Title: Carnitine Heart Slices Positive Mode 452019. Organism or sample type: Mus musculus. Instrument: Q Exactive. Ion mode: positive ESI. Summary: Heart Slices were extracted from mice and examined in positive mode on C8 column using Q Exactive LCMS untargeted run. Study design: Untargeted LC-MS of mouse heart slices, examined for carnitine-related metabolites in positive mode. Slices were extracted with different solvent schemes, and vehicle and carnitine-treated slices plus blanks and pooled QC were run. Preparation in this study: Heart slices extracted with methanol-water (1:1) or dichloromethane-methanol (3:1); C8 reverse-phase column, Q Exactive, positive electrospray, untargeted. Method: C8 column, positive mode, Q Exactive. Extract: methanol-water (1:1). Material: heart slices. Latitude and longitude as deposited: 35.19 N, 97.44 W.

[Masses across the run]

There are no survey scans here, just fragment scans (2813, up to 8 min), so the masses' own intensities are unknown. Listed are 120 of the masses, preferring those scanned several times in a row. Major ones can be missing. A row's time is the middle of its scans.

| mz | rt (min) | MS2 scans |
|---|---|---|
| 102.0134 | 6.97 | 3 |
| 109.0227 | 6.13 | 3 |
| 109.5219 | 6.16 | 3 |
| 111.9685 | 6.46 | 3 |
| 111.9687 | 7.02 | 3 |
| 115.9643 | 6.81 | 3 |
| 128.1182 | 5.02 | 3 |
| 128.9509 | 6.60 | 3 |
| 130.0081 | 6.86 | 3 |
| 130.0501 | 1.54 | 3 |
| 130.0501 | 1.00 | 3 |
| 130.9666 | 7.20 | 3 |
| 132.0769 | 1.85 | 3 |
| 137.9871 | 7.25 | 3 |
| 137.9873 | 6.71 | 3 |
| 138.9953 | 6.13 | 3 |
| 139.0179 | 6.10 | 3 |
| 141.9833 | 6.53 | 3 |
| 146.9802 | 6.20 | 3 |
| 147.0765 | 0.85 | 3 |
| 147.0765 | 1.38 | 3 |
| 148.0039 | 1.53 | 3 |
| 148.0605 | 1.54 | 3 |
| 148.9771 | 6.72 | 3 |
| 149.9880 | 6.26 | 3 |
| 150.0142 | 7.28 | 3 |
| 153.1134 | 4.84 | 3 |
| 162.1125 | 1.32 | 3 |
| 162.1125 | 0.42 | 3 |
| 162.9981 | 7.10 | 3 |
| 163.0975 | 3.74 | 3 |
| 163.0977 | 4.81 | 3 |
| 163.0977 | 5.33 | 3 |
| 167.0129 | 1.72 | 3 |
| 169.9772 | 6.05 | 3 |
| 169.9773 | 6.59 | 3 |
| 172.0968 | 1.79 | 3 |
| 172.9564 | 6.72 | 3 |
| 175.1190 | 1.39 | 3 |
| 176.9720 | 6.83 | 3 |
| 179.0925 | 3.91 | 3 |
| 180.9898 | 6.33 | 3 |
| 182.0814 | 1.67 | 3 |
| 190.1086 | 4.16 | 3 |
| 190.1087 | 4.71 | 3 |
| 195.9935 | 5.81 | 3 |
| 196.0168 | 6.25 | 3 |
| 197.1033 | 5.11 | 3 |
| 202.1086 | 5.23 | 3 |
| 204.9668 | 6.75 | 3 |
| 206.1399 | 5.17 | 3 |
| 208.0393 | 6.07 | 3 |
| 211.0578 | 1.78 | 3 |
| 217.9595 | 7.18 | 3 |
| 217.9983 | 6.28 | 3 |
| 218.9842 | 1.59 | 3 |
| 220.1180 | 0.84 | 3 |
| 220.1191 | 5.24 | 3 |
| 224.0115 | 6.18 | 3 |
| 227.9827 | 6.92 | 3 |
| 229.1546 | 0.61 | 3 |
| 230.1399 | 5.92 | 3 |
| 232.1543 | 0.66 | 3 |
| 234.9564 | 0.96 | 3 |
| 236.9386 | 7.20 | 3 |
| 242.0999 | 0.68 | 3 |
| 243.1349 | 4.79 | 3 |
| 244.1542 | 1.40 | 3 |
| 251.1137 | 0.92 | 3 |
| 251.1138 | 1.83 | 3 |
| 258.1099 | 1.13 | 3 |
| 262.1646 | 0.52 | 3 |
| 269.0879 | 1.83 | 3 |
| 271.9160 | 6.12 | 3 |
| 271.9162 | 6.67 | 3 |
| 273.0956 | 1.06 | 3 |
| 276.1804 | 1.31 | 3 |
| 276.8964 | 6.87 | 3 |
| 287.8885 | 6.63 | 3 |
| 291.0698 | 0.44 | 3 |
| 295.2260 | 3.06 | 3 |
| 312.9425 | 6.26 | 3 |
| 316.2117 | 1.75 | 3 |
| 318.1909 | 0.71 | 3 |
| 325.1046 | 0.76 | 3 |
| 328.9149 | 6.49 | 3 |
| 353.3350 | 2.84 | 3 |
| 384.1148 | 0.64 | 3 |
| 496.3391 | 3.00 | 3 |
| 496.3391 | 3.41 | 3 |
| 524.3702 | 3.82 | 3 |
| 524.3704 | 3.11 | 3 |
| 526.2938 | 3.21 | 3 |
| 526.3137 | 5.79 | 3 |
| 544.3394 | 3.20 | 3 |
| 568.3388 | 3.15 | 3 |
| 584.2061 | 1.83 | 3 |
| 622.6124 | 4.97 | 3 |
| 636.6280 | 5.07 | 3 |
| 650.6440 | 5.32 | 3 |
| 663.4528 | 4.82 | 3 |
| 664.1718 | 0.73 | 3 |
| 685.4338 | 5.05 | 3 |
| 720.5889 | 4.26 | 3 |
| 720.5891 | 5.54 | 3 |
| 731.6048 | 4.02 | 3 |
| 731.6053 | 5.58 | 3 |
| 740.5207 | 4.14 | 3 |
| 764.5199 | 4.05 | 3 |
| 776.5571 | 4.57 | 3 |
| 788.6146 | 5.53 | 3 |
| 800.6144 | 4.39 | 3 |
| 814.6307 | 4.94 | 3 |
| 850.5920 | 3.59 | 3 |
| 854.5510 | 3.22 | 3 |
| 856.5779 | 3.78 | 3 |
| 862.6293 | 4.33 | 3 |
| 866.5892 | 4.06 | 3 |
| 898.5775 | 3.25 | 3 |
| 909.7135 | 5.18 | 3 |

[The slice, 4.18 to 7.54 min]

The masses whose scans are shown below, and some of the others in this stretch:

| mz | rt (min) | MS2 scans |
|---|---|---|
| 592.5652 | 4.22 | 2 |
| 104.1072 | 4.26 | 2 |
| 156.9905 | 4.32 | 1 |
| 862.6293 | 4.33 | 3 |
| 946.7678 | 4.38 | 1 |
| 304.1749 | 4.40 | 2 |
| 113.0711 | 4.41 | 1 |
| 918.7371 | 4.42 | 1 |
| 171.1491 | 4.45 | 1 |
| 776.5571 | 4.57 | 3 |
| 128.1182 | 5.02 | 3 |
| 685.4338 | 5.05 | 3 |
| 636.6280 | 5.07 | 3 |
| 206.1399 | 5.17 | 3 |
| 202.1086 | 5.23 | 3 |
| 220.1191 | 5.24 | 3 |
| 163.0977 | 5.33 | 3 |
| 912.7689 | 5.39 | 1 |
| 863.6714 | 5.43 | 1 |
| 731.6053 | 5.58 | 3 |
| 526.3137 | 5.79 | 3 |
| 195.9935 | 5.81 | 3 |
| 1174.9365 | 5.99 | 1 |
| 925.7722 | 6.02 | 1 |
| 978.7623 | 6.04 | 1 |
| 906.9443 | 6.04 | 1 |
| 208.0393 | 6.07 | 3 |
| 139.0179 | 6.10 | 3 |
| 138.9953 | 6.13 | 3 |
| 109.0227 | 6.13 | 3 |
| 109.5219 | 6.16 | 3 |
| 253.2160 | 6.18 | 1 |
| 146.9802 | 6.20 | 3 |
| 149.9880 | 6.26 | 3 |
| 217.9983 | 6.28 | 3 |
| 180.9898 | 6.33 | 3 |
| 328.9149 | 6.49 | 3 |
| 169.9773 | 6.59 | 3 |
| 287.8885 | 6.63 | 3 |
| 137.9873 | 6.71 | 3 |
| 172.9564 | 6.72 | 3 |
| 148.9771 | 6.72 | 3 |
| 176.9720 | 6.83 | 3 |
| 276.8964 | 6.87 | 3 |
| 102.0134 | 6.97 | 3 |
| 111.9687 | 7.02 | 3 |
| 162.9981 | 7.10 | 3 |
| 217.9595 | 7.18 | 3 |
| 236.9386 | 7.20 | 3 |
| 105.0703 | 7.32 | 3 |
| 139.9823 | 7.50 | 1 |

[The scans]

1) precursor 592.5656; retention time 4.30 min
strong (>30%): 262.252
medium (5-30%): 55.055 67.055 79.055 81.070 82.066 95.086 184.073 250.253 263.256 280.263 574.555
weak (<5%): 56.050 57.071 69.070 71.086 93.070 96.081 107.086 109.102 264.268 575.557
A weak lead: Cer 38:2;O2, C38H73NO3, [M+H]+. Estimated probability 0.61.
Assigned peaks: 55.055 C4H7+; 56.050 C3H6N+; 57.071 C4H9+; 67.055 C5H7+; 69.070 C5H9+; 79.055 C6H7+; 81.070 C6H9+; 82.066 C5H8N+; 93.070 C7H9+; 95.086 C7H11+; 250.253 C17H32N+; 262.252 C18H32N+; 264.268 C18H34N+; 280.263 C18H34NO+; 574.555 C38H72NO2+ (H2O lost)

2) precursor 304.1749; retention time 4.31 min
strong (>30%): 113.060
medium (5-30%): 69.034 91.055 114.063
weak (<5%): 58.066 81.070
[M+NH4]+ of C14H22O6, probably C=C(C)C(=O)OCCOCCOCCOC(=O)C(=C)C. Estimated probability 0.74. Class: Carboxylic acids and derivatives.
Assigned peaks: 69.034 C4H5O+ (piece *C(=O)C(=C)C); 91.055 C7H7+; 113.060 C6H9O2+ (piece *CCOC(=O)C(=C)C)
Structure candidates for C14H22O6 [M+NH4]+, most likely first: C=C(C)C(=O)OCCOCCOCCOC(=O)C(=C)C: 0.74; not listed: 0.26

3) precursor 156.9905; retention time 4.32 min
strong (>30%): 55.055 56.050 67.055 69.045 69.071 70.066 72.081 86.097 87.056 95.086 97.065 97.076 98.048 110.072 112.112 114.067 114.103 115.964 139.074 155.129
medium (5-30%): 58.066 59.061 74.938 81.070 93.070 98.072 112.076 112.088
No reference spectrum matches. Formula: undetermined.

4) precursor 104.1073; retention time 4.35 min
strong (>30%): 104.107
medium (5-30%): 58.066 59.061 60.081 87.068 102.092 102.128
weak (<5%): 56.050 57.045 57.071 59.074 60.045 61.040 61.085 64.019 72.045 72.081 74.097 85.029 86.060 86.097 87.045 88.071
Tentative composition C5H14NO+.

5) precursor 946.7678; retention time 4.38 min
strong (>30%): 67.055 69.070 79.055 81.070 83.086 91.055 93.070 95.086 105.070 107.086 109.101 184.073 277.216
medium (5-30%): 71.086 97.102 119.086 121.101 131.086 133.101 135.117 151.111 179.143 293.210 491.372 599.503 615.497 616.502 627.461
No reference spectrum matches. Formula: undetermined. Fragments with one fitting formula: 135.117 C10H15+, 133.101 C10H13+, 131.086 C10H11+, 121.101 C9H13+, 119.086 C9H11+, 109.101 C8H13+, 107.086 C8H11+, 105.070 C8H9+, 97.102 C7H13+, 95.086 C7H11+, 93.070 C7H9+, 91.055 C7H7+, 83.086 C6H11+, 81.070 C6H9+, 79.055 C6H7+, 71.086 C5H11+, 69.070 C5H9+, 67.055 C5H7+. Often a marker: 91.055 (benzyl or tropylium); isomers are possible.

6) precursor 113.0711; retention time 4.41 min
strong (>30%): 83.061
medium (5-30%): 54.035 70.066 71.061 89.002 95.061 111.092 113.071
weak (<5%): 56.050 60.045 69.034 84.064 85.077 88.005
Likely formula C5H8N2O ([M+H]+, ion C5H9N2O+). Estimated probability 0.74.
Assigned peaks: 54.035 C3H4N+ (C2H5NO lost); 60.045 C2H6NO+ (C3H3N lost); 70.066 C4H8N+ (HNCO lost); 71.061 C3H7N2+ (C2H2O lost); 83.061 C4H7N2+ (CH2O lost); 95.061 C5H7N2+ (H2O lost); 113.071 C5H9N2O+ (precursor)
Structure candidates for C5H8N2O [M+H]+, most likely first: 2H-pyrimidin-1-ylmethanol, OCN1C=CC=NC1: 0.05; 3-(2-oxoethylamino)propanenitrile, N#CCCNCC=O: 0.05; not listed: 0.90

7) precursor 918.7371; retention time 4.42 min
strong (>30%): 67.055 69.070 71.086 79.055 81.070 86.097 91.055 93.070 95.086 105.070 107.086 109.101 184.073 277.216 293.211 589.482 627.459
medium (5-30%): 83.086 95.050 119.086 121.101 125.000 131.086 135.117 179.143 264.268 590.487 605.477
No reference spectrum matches. Formula: undetermined. Fragments with one fitting formula: 135.117 C10H15+, 131.086 C10H11+, 121.101 C9H13+, 119.086 C9H11+, 109.101 C8H13+, 107.086 C8H11+, 105.070 C8H9+, 95.086 C7H11+, 95.050 C6H7O+, 93.070 C7H9+, 91.055 C7H7+, 86.097 C5H12N+, 83.086 C6H11+, 81.070 C6H9+, 79.055 C6H7+, 71.086 C5H11+, 69.070 C5H9+, 67.055 C5H7+. Often a marker: 91.055 (benzyl or tropylium); isomers are possible.

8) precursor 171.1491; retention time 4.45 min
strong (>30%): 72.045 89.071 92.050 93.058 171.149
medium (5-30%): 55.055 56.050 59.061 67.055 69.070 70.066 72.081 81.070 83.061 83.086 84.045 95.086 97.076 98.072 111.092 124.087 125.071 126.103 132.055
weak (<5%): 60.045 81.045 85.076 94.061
Likely formula C9H18N2O ([M+H]+, ion C9H19N2O+). Estimated probability 0.87.
Assigned peaks: 55.055 C4H7+; 56.050 C3H6N+; 59.061 C2H7N2+; 60.045 C2H6NO+; 67.055 C5H7+; 69.070 C5H9+; 70.066 C4H8N+; 72.045 C3H6NO+ (C6H13N lost); 72.081 C4H10N+ (C5H9NO lost); 81.045 C4H5N2+; 81.070 C6H9+ (C3H10N2O lost); 83.061 C4H7N2+ (C5H12O lost); 83.086 C6H11+ (C3H8N2O lost); 84.045 C4H6NO+ (C5H13N lost); 85.076 C4H9N2+ (C5H10O lost); 89.071 C3H9N2O+ (C6H10 lost); 92.050 C6H6N+; 93.058 C6H7N+•; 95.086 C7H11+ (C2H8N2O lost); 97.076 C5H9N2+ (C4H10O lost); 111.092 C6H11N2+ (C3H8O lost); 171.149 C9H19N2O+ (precursor)
Structure candidates for C9H18N2O [M+H]+, most likely first: 3-Cyclohexyl-1,1-dimethylurea, CN(C)C(=O)NC1CCCCC1: 0.35; not listed: 0.65

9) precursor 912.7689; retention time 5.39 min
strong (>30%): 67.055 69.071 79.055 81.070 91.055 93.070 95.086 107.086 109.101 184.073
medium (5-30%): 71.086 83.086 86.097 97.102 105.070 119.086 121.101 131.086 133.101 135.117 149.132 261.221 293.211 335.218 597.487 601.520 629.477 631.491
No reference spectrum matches. Formula: undetermined. Fragments with one fitting formula: 149.132 C11H17+, 135.117 C10H15+, 133.101 C10H13+, 131.086 C10H11+, 121.101 C9H13+, 119.086 C9H11+, 109.101 C8H13+, 107.086 C8H11+, 105.070 C8H9+, 97.102 C7H13+, 95.086 C7H11+, 93.070 C7H9+, 91.055 C7H7+, 86.097 C5H12N+, 83.086 C6H11+, 81.070 C6H9+, 79.055 C6H7+, 71.086 C5H11+, 69.071 C5H9+, 67.055 C5H7+. Often a marker: 91.055 (benzyl or tropylium); isomers are possible.

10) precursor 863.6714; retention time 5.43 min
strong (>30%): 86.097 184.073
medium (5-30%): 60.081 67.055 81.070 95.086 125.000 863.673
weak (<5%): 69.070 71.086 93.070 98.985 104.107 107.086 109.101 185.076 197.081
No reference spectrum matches. Formula: undetermined. Fragments with one fitting formula: 95.086 C7H11+, 86.097 C5H12N+, 81.070 C6H9+, 67.055 C5H7+, 60.081 C3H10N+.

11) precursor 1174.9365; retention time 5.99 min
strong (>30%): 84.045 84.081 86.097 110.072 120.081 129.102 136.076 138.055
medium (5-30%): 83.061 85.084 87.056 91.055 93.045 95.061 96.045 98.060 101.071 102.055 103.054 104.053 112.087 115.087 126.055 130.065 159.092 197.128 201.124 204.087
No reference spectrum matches. Formula: undetermined. Fragments with one fitting formula: 159.092 C10H11N2+, 130.065 C9H8N+, 120.081 C8H10N+, 115.087 C5H11N2O+, 112.087 C5H10N3+, 110.072 C5H8N3+, 103.054 C8H7+, 102.055 C4H8NO2+, 101.071 C4H9N2O+, 96.045 C5H6NO+, 95.061 C5H7N2+, 93.045 C5H5N2+, 91.055 C7H7+, 87.056 C3H7N2O+, 86.097 C5H12N+, 84.081 C5H10N+, 84.045 C4H6NO+, 83.061 C4H7N2+. Often a marker: 120.081 (phenylalanine immonium), 110.072 (histidine immonium), 84.081 (lysine or pipecolate immonium); isomers are possible.

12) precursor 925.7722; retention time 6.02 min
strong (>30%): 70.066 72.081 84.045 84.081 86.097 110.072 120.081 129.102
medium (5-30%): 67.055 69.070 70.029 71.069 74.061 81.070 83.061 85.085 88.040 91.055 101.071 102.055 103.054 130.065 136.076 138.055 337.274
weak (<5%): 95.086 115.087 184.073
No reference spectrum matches. Formula: undetermined. Fragments with one fitting formula: 130.065 C9H8N+, 120.081 C8H10N+, 110.072 C5H8N3+, 103.054 C8H7+, 102.055 C4H8NO2+, 101.071 C4H9N2O+, 91.055 C7H7+, 88.040 C3H6NO2+, 86.097 C5H12N+, 84.081 C5H10N+, 84.045 C4H6NO+, 83.061 C4H7N2+, 81.070 C6H9+, 74.061 C3H8NO+, 72.081 C4H10N+, 70.066 C4H8N+, 70.029 C3H4NO+, 69.070 C5H9+, 67.055 C5H7+. Often a marker: 120.081 (phenylalanine immonium), 110.072 (histidine immonium), 84.081 (lysine or pipecolate immonium); isomers are possible.

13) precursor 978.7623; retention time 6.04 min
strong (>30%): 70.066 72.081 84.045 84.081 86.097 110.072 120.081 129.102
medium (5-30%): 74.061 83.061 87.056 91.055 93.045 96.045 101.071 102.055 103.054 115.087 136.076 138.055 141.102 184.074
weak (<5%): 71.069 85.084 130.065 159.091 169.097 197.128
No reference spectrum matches. Formula: undetermined. Fragments with one fitting formula: 120.081 C8H10N+, 115.087 C5H11N2O+, 110.072 C5H8N3+, 103.054 C8H7+, 102.055 C4H8NO2+, 101.071 C4H9N2O+, 96.045 C5H6NO+, 93.045 C5H5N2+, 91.055 C7H7+, 87.056 C3H7N2O+, 86.097 C5H12N+, 84.081 C5H10N+, 84.045 C4H6NO+, 83.061 C4H7N2+, 74.061 C3H8NO+, 72.081 C4H10N+, 70.066 C4H8N+. Often a marker: 120.081 (phenylalanine immonium), 110.072 (histidine immonium), 84.081 (lysine or pipecolate immonium); isomers are possible.

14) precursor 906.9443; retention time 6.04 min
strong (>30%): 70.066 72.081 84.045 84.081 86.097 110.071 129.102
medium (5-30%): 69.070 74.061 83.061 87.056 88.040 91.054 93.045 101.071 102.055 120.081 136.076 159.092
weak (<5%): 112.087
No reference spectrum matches. Formula: undetermined. Fragments with one fitting formula: 159.092 C10H11N2+, 120.081 C8H10N+, 110.071 C5H8N3+, 102.055 C4H8NO2+, 101.071 C4H9N2O+, 93.045 C5H5N2+, 91.054 C7H7+, 88.040 C3H6NO2+, 87.056 C3H7N2O+, 86.097 C5H12N+, 84.081 C5H10N+, 84.045 C4H6NO+, 83.061 C4H7N2+, 74.061 C3H8NO+, 72.081 C4H10N+, 70.066 C4H8N+, 69.070 C5H9+. Often a marker: 120.081 (phenylalanine immonium), 110.071 (histidine immonium), 84.081 (lysine or pipecolate immonium); isomers are possible.

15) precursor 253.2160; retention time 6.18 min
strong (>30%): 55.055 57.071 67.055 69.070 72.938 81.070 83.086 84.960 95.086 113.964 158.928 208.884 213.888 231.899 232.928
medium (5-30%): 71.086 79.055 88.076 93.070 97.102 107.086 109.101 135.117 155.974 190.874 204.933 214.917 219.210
Tentative composition C16H29O2+.

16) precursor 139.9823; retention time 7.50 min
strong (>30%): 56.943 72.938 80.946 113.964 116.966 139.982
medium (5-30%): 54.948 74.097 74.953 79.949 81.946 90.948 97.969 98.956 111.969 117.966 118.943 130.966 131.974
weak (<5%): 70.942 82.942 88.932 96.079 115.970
Likely inorganic or metal-containing ion. Estimated probability 0.80.

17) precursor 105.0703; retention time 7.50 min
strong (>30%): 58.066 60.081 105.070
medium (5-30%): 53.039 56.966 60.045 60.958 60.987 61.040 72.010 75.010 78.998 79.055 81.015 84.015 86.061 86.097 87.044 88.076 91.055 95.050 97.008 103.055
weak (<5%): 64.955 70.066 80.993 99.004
Tentative composition C8H9+. Possibly formed in the source.

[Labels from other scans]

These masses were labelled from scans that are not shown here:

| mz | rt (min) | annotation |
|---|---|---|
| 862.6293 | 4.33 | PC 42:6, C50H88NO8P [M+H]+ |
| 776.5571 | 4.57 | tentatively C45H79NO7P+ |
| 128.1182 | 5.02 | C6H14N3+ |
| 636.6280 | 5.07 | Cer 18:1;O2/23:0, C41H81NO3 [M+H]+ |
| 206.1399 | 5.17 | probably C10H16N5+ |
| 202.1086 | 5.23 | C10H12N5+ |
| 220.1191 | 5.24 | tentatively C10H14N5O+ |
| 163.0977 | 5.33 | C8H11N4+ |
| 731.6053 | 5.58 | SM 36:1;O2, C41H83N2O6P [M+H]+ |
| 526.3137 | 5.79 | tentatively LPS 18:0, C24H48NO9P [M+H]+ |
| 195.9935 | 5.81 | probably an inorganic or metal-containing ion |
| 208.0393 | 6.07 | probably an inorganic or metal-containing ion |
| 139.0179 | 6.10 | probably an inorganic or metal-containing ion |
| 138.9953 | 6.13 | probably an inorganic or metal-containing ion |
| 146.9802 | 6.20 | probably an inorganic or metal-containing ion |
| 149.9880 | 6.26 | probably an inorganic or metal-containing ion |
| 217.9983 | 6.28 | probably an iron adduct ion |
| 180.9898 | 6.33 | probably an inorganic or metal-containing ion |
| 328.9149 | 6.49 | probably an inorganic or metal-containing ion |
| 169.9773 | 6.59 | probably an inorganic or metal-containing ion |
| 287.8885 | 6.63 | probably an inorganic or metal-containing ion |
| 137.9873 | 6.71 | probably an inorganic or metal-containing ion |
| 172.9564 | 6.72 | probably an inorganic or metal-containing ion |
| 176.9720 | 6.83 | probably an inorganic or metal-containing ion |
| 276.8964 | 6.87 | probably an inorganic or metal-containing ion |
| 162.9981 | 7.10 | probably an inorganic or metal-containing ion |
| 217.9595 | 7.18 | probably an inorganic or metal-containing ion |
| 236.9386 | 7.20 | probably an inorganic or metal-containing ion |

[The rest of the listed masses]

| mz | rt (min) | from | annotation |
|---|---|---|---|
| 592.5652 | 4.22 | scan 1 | tentatively Cer 38:2;O2, C38H73NO3 [M+H]+ |
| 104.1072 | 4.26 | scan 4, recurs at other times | tentatively C5H14NO+ (perhaps background, or a peak's tail) |
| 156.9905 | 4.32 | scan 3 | no label |
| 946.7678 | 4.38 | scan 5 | no label |
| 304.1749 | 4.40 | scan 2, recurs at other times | likely C=C(C)C(=O)OCCOCCOCCOC(=O)C(=C)C, C14H22O6 [M+NH4]+, usually a lab contaminant (perhaps background, or a peak's tail) |
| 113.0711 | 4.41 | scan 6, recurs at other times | probably C5H8N2O [M+H]+ (perhaps background, or a peak's tail) |
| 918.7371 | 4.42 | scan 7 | no label |
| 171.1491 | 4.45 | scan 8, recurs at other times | probably C9H18N2O [M+H]+ (perhaps background, or a peak's tail) |
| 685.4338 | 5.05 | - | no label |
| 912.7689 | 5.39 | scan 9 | no label |
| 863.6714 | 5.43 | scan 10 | no label |
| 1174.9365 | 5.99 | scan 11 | no label |
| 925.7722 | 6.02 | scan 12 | no label |
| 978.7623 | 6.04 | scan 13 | no label |
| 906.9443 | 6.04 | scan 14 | no label |
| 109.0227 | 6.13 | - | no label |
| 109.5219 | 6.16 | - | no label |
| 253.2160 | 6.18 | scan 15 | tentatively C16H29O2+ |
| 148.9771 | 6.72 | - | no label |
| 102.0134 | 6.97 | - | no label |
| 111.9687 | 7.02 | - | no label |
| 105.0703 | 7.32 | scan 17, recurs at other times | tentatively C8H9+ (perhaps background, or a peak's tail) |
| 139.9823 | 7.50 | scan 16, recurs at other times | probably an inorganic or metal-containing ion (perhaps background, or a peak's tail) |